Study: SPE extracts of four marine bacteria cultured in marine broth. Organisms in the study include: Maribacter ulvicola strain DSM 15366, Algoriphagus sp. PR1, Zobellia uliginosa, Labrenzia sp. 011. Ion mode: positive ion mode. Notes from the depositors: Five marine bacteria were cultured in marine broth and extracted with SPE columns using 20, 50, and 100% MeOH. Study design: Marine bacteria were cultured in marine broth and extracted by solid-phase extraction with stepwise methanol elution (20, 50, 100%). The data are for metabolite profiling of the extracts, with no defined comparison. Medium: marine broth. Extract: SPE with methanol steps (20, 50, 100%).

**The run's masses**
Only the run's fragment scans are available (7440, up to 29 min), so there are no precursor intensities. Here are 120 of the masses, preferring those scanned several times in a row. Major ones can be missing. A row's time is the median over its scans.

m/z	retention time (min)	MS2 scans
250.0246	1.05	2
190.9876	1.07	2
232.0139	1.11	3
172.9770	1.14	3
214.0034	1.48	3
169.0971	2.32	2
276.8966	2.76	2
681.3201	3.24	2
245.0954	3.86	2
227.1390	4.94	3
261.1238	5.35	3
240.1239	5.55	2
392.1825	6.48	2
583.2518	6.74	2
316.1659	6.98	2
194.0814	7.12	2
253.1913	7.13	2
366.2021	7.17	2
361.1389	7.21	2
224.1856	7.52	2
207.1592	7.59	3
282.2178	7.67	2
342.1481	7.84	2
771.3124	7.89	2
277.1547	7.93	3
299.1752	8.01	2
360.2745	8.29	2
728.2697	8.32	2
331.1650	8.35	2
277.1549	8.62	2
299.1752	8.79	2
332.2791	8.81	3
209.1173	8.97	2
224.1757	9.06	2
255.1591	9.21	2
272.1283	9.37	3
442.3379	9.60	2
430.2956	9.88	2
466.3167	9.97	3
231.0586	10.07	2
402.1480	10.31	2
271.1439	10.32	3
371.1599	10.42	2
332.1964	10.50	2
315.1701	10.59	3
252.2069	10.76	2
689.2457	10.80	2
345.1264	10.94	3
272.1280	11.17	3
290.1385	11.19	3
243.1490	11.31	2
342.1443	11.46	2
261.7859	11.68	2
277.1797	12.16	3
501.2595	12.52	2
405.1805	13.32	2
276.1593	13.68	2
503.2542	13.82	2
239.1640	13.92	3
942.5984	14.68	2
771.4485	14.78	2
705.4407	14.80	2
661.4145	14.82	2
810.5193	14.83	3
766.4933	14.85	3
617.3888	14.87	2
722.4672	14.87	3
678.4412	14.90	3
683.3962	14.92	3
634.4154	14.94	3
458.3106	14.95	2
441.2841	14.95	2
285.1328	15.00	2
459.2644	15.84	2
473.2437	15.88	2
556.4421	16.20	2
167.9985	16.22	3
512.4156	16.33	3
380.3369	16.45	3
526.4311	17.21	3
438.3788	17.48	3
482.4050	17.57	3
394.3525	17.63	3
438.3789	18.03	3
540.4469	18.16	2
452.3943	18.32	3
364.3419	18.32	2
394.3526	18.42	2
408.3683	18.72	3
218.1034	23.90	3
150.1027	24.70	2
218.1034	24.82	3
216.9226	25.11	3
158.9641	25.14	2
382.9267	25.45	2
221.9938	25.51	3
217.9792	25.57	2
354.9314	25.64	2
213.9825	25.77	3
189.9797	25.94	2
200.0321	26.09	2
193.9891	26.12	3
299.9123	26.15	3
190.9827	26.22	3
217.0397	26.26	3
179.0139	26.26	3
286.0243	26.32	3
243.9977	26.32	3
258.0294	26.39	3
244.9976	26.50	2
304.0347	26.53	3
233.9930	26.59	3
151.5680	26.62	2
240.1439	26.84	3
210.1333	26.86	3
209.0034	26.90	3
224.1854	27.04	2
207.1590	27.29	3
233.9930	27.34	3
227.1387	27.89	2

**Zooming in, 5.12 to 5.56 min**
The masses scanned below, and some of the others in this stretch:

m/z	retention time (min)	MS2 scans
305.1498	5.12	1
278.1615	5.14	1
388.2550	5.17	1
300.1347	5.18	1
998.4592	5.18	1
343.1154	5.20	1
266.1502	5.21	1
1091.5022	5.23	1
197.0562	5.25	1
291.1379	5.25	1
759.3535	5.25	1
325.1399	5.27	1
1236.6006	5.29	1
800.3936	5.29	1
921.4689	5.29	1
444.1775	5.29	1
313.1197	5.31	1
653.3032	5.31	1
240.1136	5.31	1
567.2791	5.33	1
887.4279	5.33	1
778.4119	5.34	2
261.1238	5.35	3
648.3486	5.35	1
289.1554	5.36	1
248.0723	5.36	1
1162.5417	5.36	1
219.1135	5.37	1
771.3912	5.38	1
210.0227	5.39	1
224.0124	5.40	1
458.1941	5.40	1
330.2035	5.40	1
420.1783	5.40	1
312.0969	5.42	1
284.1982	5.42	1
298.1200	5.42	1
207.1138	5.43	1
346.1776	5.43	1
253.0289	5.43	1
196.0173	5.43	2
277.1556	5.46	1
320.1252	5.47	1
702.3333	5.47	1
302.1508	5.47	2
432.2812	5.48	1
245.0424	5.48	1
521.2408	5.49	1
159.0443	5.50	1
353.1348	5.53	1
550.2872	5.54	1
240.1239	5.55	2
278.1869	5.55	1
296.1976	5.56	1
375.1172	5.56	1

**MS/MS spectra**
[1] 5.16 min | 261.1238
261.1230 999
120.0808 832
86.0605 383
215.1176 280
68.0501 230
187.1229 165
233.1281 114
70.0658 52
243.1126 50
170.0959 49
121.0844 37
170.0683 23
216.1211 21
[M+H]+ of C14H16N2O3; probably cyclo(-L-Phe-D-6-Hyp), O=C1C(Cc2ccccc2)N=C(O)C2(O)CCCN12 or a near isomer.
Assigned peaks:
261.1230 = C14H17N2O3+ (precursor)
243.1126 = C14H15N2O2+ (loss of H2O)
233.1281 = C13H17N2O2+ (loss of CO)
215.1176 = C13H15N2O+ (loss of CH2O2)
187.1229 = C12H15N2+ (loss of C2H2O3)
170.0959 = C12H12N+ (loss of C2H5NO3)
120.0808 = C8H10N+
86.0605 = C4H8NO+
70.0658 = C4H8N+
68.0501 = C4H6N+

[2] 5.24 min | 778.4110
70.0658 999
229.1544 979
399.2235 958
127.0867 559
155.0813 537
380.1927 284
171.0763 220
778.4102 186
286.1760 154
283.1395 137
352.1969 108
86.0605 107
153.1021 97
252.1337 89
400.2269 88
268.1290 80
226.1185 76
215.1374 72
By mass alone: 171.0763 C7H11N2O3+, 127.0867 C6H11N2O+, 86.0605 C4H8NO+, 70.0658 C4H8N+.

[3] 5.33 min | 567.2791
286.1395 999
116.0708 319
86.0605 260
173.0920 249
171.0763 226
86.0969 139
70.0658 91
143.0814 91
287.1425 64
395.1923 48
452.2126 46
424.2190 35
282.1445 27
By mass alone: 173.0920 C7H13N2O3+, 171.0763 C7H11N2O3+, 143.0814 C6H11N2O2+, 116.0708 C5H10NO2+, 86.0969 C5H12N+, 86.0605 C4H8NO+, 70.0658 C4H8N+.

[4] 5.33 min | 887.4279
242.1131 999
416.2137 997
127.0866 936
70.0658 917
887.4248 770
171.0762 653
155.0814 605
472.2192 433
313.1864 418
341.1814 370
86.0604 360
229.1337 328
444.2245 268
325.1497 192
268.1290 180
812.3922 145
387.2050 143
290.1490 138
Ion C40H59N10O13+, likely [M+H]+ of C40H58N10O13; structure open.
Assigned peaks:
887.4248 = C40H59N10O13+ (precursor)
812.3922 = C38H54N9O11+ (loss of C2H5NO2)
290.1490 = C15H20N3O3+
242.1131 = C10H16N3O4+
229.1337 = C14H17N2O+
171.0762 = C7H11N2O3+
155.0814 = C7H11N2O2+
127.0866 = C6H11N2O+
86.0604 = C4H8NO+
70.0658 = C4H8N+

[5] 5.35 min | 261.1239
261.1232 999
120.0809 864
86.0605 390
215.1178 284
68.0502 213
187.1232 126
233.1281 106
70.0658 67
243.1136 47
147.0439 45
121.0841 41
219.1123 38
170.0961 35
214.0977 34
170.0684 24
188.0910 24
The ion is C14H17N2O3+. Likely class: Carboxylic acids and derivatives.
Assigned peaks:
261.1232 = C14H17N2O3+ (precursor)
243.1136 = C14H15N2O2+ (loss of H2O)
233.1281 = C13H17N2O2+ (loss of CO)
219.1123 = C12H15N2O2+ (loss of C2H2O)
215.1178 = C13H15N2O+ (loss of CH2O2)
187.1232 = C12H15N2+ (loss of C2H2O3)
170.0961 = C12H12N+ (loss of C2H5NO3)
147.0439 = C9H7O2+
120.0809 = C8H10N+
86.0605 = C4H8NO+
70.0658 = C4H8N+
68.0502 = C4H6N+

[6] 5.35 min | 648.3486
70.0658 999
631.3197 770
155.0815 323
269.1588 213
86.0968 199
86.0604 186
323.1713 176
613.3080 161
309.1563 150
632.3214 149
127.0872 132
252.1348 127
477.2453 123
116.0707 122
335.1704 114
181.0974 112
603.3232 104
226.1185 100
Losses from the precursor: NH3 to 631.3197. By mass alone: 127.0872 C6H11N2O+, 116.0707 C5H10NO2+, 86.0968 C5H12N+, 86.0604 C4H8NO+, 70.0658 C4H8N+.

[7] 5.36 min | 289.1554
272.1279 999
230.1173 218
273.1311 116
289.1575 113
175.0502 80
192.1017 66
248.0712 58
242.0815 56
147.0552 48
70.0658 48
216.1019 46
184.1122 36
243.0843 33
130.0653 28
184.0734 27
Ion C16H21N2O3+, likely [M+H]+ of C16H20N2O3; structure open.
Assigned peaks:
289.1575 = C16H21N2O3+ (precursor)
272.1279 = C16H18NO3+ (loss of NH3)
230.1173 = C14H16NO2+ (loss of C2H5NO)
216.1019 = C13H14NO2+ (loss of C3H7NO)
192.1017 = C11H14NO2+ (loss of C5H7NO)
175.0502 = C9H7N2O2+
147.0552 = C8H7N2O+
70.0658 = C4H8N+

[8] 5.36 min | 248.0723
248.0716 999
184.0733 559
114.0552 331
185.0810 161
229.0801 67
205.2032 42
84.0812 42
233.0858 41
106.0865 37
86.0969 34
By mass alone: 86.0969 C5H12N+, 84.0812 C5H10N+.

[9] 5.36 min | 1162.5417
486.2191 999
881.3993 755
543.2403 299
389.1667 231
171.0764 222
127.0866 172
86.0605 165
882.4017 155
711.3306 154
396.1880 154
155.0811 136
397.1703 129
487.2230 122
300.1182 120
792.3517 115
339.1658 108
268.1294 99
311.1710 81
By mass alone: 171.0764 C7H11N2O3+, 86.0605 C4H8NO+.

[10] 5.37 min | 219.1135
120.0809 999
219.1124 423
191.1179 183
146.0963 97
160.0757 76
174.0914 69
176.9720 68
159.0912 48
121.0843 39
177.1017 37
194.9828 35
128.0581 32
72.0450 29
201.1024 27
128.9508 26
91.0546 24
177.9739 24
Ion C12H15N2O2+, likely [M+H]+ of C12H14N2O2; structure open.
Assigned peaks:
219.1124 = C12H15N2O2+ (precursor)
191.1179 = C11H15N2O+ (loss of CO)
174.0914 = C11H12NO+ (loss of CH3NO)
160.0757 = C10H10NO+ (loss of C2H5NO)
159.0912 = C10H11N2+ (loss of C2H4O2)
146.0963 = C10H12N+ (loss of C2H3NO2)
120.0809 = C8H10N+ (loss of C4H5NO2)
Chance of each structure for C12H14N2O2 [M+H]+:
Cyclo(L-Phe-Ala), CC1NC(=O)C(Cc2ccccc2)NC1=O, p=31%
none of these, p=69%

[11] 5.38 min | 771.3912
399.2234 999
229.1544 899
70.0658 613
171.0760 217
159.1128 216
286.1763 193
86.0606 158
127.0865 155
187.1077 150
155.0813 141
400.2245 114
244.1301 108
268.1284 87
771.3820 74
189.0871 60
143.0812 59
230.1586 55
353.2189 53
Best ion formula, uncertain: C33H55N8O13+.
Assigned peaks:
771.3820 = C33H55N8O13+ (precursor)
268.1284 = C12H18N3O4+
229.1544 = C11H21N2O3+
189.0871 = C7H13N2O4+
187.1077 = C8H15N2O3+
171.0760 = C7H11N2O3+
159.1128 = C7H15N2O2+
155.0813 = C7H11N2O2+
143.0812 = C6H11N2O2+
127.0865 = C6H11N2O+
86.0606 = C4H8NO+
70.0658 = C4H8N+

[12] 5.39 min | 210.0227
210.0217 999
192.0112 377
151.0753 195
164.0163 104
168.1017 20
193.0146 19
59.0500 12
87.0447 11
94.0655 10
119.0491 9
Ion C9H8NO3S+, likely [M+H]+ of C9H7NO3S; structure open.
Assigned peaks:
210.0217 = C9H8NO3S+ (precursor)
192.0112 = C9H6NO2S+ (loss of H2O)
164.0163 = C8H6NOS+ (loss of CH2O2)

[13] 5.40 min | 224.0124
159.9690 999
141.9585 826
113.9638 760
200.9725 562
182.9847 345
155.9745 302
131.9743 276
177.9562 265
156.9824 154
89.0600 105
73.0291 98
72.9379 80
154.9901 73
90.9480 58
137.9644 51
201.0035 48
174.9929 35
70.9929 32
Likely inorganic or metal-containing ion.

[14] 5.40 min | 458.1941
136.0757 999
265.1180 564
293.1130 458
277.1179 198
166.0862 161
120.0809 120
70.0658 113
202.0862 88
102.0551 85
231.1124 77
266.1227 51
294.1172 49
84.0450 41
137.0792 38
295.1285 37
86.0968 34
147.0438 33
[M+H]+ of C23H27N3O7; a weak lead is Tyr-Glu-Phe, NC(Cc1ccc(O)cc1)C(=O)NC(CCC(=O)O)C(=O)NC(Cc1ccccc1)C(=O)O or something close to it.
Assigned peaks:
293.1130 = C14H17N2O5+
277.1179 = C14H17N2O4+
265.1180 = C13H17N2O4+
231.1124 = C13H15N2O2+
202.0862 = C12H12NO2+
166.0862 = C9H12NO2+
136.0757 = C8H10NO+
120.0809 = C8H10N+
102.0551 = C4H8NO2+
84.0450 = C4H6NO+
70.0658 = C4H8N+

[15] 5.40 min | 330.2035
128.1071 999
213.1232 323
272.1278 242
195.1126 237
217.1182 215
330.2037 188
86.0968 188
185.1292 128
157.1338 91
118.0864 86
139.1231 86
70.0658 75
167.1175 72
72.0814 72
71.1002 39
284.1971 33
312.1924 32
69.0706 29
Ion C15H28N3O5+, likely [M+H]+ of C15H27N3O5; structure open. Likely class: Carboxylic acids and derivatives.
Assigned peaks:
330.2037 = C15H28N3O5+ (precursor)
217.1182 = C9H17N2O4+
213.1232 = C10H17N2O3+
195.1126 = C10H15N2O2+
185.1292 = C9H17N2O2+
167.1175 = C9H15N2O+
157.1338 = C8H17N2O+
139.1231 = C8H15N2+
128.1071 = C7H14NO+
118.0864 = C5H12NO2+
86.0968 = C5H12N+
72.0814 = C4H10N+
70.0658 = C4H8N+

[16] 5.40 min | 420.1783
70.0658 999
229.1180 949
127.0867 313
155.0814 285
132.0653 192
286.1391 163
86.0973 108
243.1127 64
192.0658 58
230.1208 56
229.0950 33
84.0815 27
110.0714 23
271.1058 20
By mass alone: 132.0653 C5H10NO3+, 127.0867 C6H11N2O+, 86.0973 C5H12N+, 70.0658 C4H8N+.

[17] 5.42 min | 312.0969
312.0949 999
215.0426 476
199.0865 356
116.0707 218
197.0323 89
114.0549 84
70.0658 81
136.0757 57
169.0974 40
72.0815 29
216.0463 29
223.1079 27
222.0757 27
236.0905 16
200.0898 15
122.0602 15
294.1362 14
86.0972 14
By mass alone: 116.0707 C5H10NO2+, 114.0549 C5H8NO2+, 72.0815 C4H10N+, 70.0658 C4H8N+.

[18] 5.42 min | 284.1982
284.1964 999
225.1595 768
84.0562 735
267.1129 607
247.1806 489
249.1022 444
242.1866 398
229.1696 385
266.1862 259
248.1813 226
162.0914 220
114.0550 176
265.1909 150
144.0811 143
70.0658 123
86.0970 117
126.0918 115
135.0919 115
Losses from the precursor: C2H2O to 242.1866. By mass alone: 135.0919 C8H11N2+, 126.0918 C7H12NO+, 114.0550 C5H8NO2+, 86.0970 C5H12N+, 70.0658 C4H8N+.

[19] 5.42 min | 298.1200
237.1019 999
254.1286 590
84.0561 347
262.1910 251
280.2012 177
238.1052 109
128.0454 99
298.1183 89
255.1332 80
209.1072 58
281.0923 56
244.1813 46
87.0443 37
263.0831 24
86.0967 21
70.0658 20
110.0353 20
The ion is C16H16N3O3+.
Assigned peaks:
298.1183 = C16H16N3O3+ (precursor)
281.0923 = C16H13N2O3+ (loss of NH3)
254.1286 = C15H16N3O+ (loss of CO2)
237.1019 = C15H13N2O+ (loss of CH3NO2)
209.1072 = C14H13N2+ (loss of C2H3NO3)
128.0454 = C4H6N3O2+
84.0561 = C3H6N3+

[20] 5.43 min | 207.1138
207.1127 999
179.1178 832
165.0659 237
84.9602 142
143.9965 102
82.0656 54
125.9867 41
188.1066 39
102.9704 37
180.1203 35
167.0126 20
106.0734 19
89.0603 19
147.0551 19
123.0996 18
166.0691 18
Best ion formula, uncertain: C11H15N2O2+. The call may need more than this one scan.
Assigned peaks:
207.1127 = C11H15N2O2+ (precursor)
179.1178 = C10H15N2O+ (loss of CO)
165.0659 = C8H9N2O2+ (loss of C3H6)
82.0656 = C5H8N+

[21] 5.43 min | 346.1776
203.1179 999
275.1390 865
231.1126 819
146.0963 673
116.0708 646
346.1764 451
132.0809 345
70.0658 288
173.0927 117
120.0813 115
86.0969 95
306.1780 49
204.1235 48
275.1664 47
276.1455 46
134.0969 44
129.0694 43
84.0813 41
Best ion formula, uncertain: C18H24N3O4+.
Assigned peaks:
346.1764 = C18H24N3O4+ (precursor)
275.1390 = C15H19N2O3+ (loss of C3H5NO)
231.1126 = C13H15N2O2+
203.1179 = C12H15N2O+
173.0927 = C7H13N2O3+
146.0963 = C10H12N+
134.0969 = C9H12N+
132.0809 = C9H10N+
129.0694 = C10H9+
120.0813 = C8H10N+
116.0708 = C5H10NO2+
86.0969 = C5H12N+
84.0813 = C5H10N+
70.0658 = C4H8N+
Chance of each structure for C18H23N3O4 [M+H]+:
CC=C(NC(=O)C(N)Cc1ccccc1)C(=O)N1CCCC1C(=O)O (in silico), p=8%
CC=C(N)C(=O)NC(Cc1ccccc1)C(=O)N1CCCC1C(=O)O (in silico), p=5%
none of these, p=87%

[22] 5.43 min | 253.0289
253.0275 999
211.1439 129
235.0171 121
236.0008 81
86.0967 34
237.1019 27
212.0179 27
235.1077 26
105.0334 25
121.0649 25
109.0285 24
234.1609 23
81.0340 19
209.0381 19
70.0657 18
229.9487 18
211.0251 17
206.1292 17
Losses from the precursor: CO2 to 209.0381. By mass alone: 121.0649 C8H9O+, 109.0285 C6H5O2+, 81.0340 C5H5O+.

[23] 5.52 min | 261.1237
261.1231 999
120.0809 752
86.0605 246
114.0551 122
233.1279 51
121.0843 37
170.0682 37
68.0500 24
Formula C14H16N2O3, ion [M+H]+. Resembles cyclo(Phe-4-Hyp) (O=C1NC(Cc2ccccc2)C(=O)N2CC(O)CC12) but not peak for peak; possibly an isomer. The spectrum does not separate it from cyclo(-L-Phe-D-6-Hyp) (O=C1C(Cc2ccccc2)NC(=O)C2(O)CCCN12).
Assigned peaks:
261.1231 = C14H17N2O3+ (precursor)
233.1279 = C13H17N2O2+ (loss of CO)
120.0809 = C8H10N+
114.0551 = C5H8NO2+

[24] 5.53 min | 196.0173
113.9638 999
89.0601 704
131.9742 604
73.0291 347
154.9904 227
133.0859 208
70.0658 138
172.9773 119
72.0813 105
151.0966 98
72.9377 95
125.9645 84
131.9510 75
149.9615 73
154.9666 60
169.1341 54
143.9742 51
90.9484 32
Probably not a sample metabolite as such: iron adduct ion, FeC6H10N3O+.

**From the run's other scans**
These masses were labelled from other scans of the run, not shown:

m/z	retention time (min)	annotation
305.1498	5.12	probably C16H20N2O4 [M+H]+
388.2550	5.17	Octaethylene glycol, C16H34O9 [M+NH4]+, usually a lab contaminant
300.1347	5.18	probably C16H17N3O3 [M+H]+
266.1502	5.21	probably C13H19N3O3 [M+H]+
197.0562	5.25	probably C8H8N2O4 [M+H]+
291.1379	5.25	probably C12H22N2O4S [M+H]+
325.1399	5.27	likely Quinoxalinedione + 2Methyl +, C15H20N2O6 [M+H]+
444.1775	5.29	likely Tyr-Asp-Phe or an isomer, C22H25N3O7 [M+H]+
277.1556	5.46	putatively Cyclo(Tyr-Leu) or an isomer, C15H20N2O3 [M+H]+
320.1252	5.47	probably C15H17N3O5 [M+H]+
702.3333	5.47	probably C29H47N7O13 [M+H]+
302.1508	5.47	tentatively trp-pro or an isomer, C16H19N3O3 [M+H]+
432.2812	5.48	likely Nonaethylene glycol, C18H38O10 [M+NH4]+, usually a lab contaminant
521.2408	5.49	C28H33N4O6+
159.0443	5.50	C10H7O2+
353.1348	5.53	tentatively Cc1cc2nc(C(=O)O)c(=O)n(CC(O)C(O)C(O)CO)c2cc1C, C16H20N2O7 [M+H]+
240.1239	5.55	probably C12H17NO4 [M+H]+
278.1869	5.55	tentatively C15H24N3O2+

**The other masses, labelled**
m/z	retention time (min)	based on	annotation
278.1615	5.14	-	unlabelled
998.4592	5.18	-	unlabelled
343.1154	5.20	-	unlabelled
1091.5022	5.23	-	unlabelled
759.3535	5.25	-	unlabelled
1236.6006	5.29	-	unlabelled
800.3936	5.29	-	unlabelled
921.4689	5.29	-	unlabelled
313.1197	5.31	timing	probably [M+Na]+ of the molecule that gives 291.1379 (C12H22N2O4S)
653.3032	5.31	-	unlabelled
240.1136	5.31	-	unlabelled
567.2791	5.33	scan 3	unlabelled
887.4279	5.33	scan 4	probably C40H58N10O13 [M+H]+
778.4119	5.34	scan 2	unlabelled
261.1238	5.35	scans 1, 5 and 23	likely cyclo(-L-Phe-D-6-Hyp) or an isomer, C14H16N2O3 [M+H]+
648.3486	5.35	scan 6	unlabelled
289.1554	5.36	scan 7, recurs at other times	probably C16H20N2O3 [M+H]+ (perhaps background, or a peak's tail)
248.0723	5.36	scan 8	unlabelled
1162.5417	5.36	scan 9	unlabelled
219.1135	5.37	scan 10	probably C12H14N2O2 [M+H]+
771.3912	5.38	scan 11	tentatively C33H55N8O13+
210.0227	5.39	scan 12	probably C9H7NO3S [M+H]+
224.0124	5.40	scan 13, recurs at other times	probably an inorganic or metal-containing ion (perhaps background, or a peak's tail)
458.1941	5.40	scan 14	tentatively Tyr-Glu-Phe or an isomer, C23H27N3O7 [M+H]+
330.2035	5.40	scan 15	probably C15H27N3O5 [M+H]+
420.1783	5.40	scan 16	unlabelled
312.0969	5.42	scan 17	unlabelled
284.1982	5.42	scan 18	unlabelled
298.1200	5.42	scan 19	C16H16N3O3+
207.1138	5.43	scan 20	tentatively C11H15N2O2+
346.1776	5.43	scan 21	tentatively C18H24N3O4+
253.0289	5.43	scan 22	unlabelled
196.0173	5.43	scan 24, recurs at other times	probably an iron adduct ion (perhaps background, or a peak's tail)
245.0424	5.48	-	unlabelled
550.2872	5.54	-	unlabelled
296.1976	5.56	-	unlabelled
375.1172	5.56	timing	probably [M+Na]+ of the molecule that gives 353.1348 (C16H20N2O7)

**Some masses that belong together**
- At 5.25 min, 2 masses probably come from one molecule, C12H22N2O4S: 291.1379 [M+H]+ and 313.1197 [M+Na]+.
- At 5.53 min, 2 masses probably come from one molecule, tentatively Cc1cc2nc(C(=O)O)c(=O)n(CC(O)C(O)C(O)CO)c2cc1C (C16H20N2O7): 353.1348 [M+H]+ and 375.1172 [M+Na]+.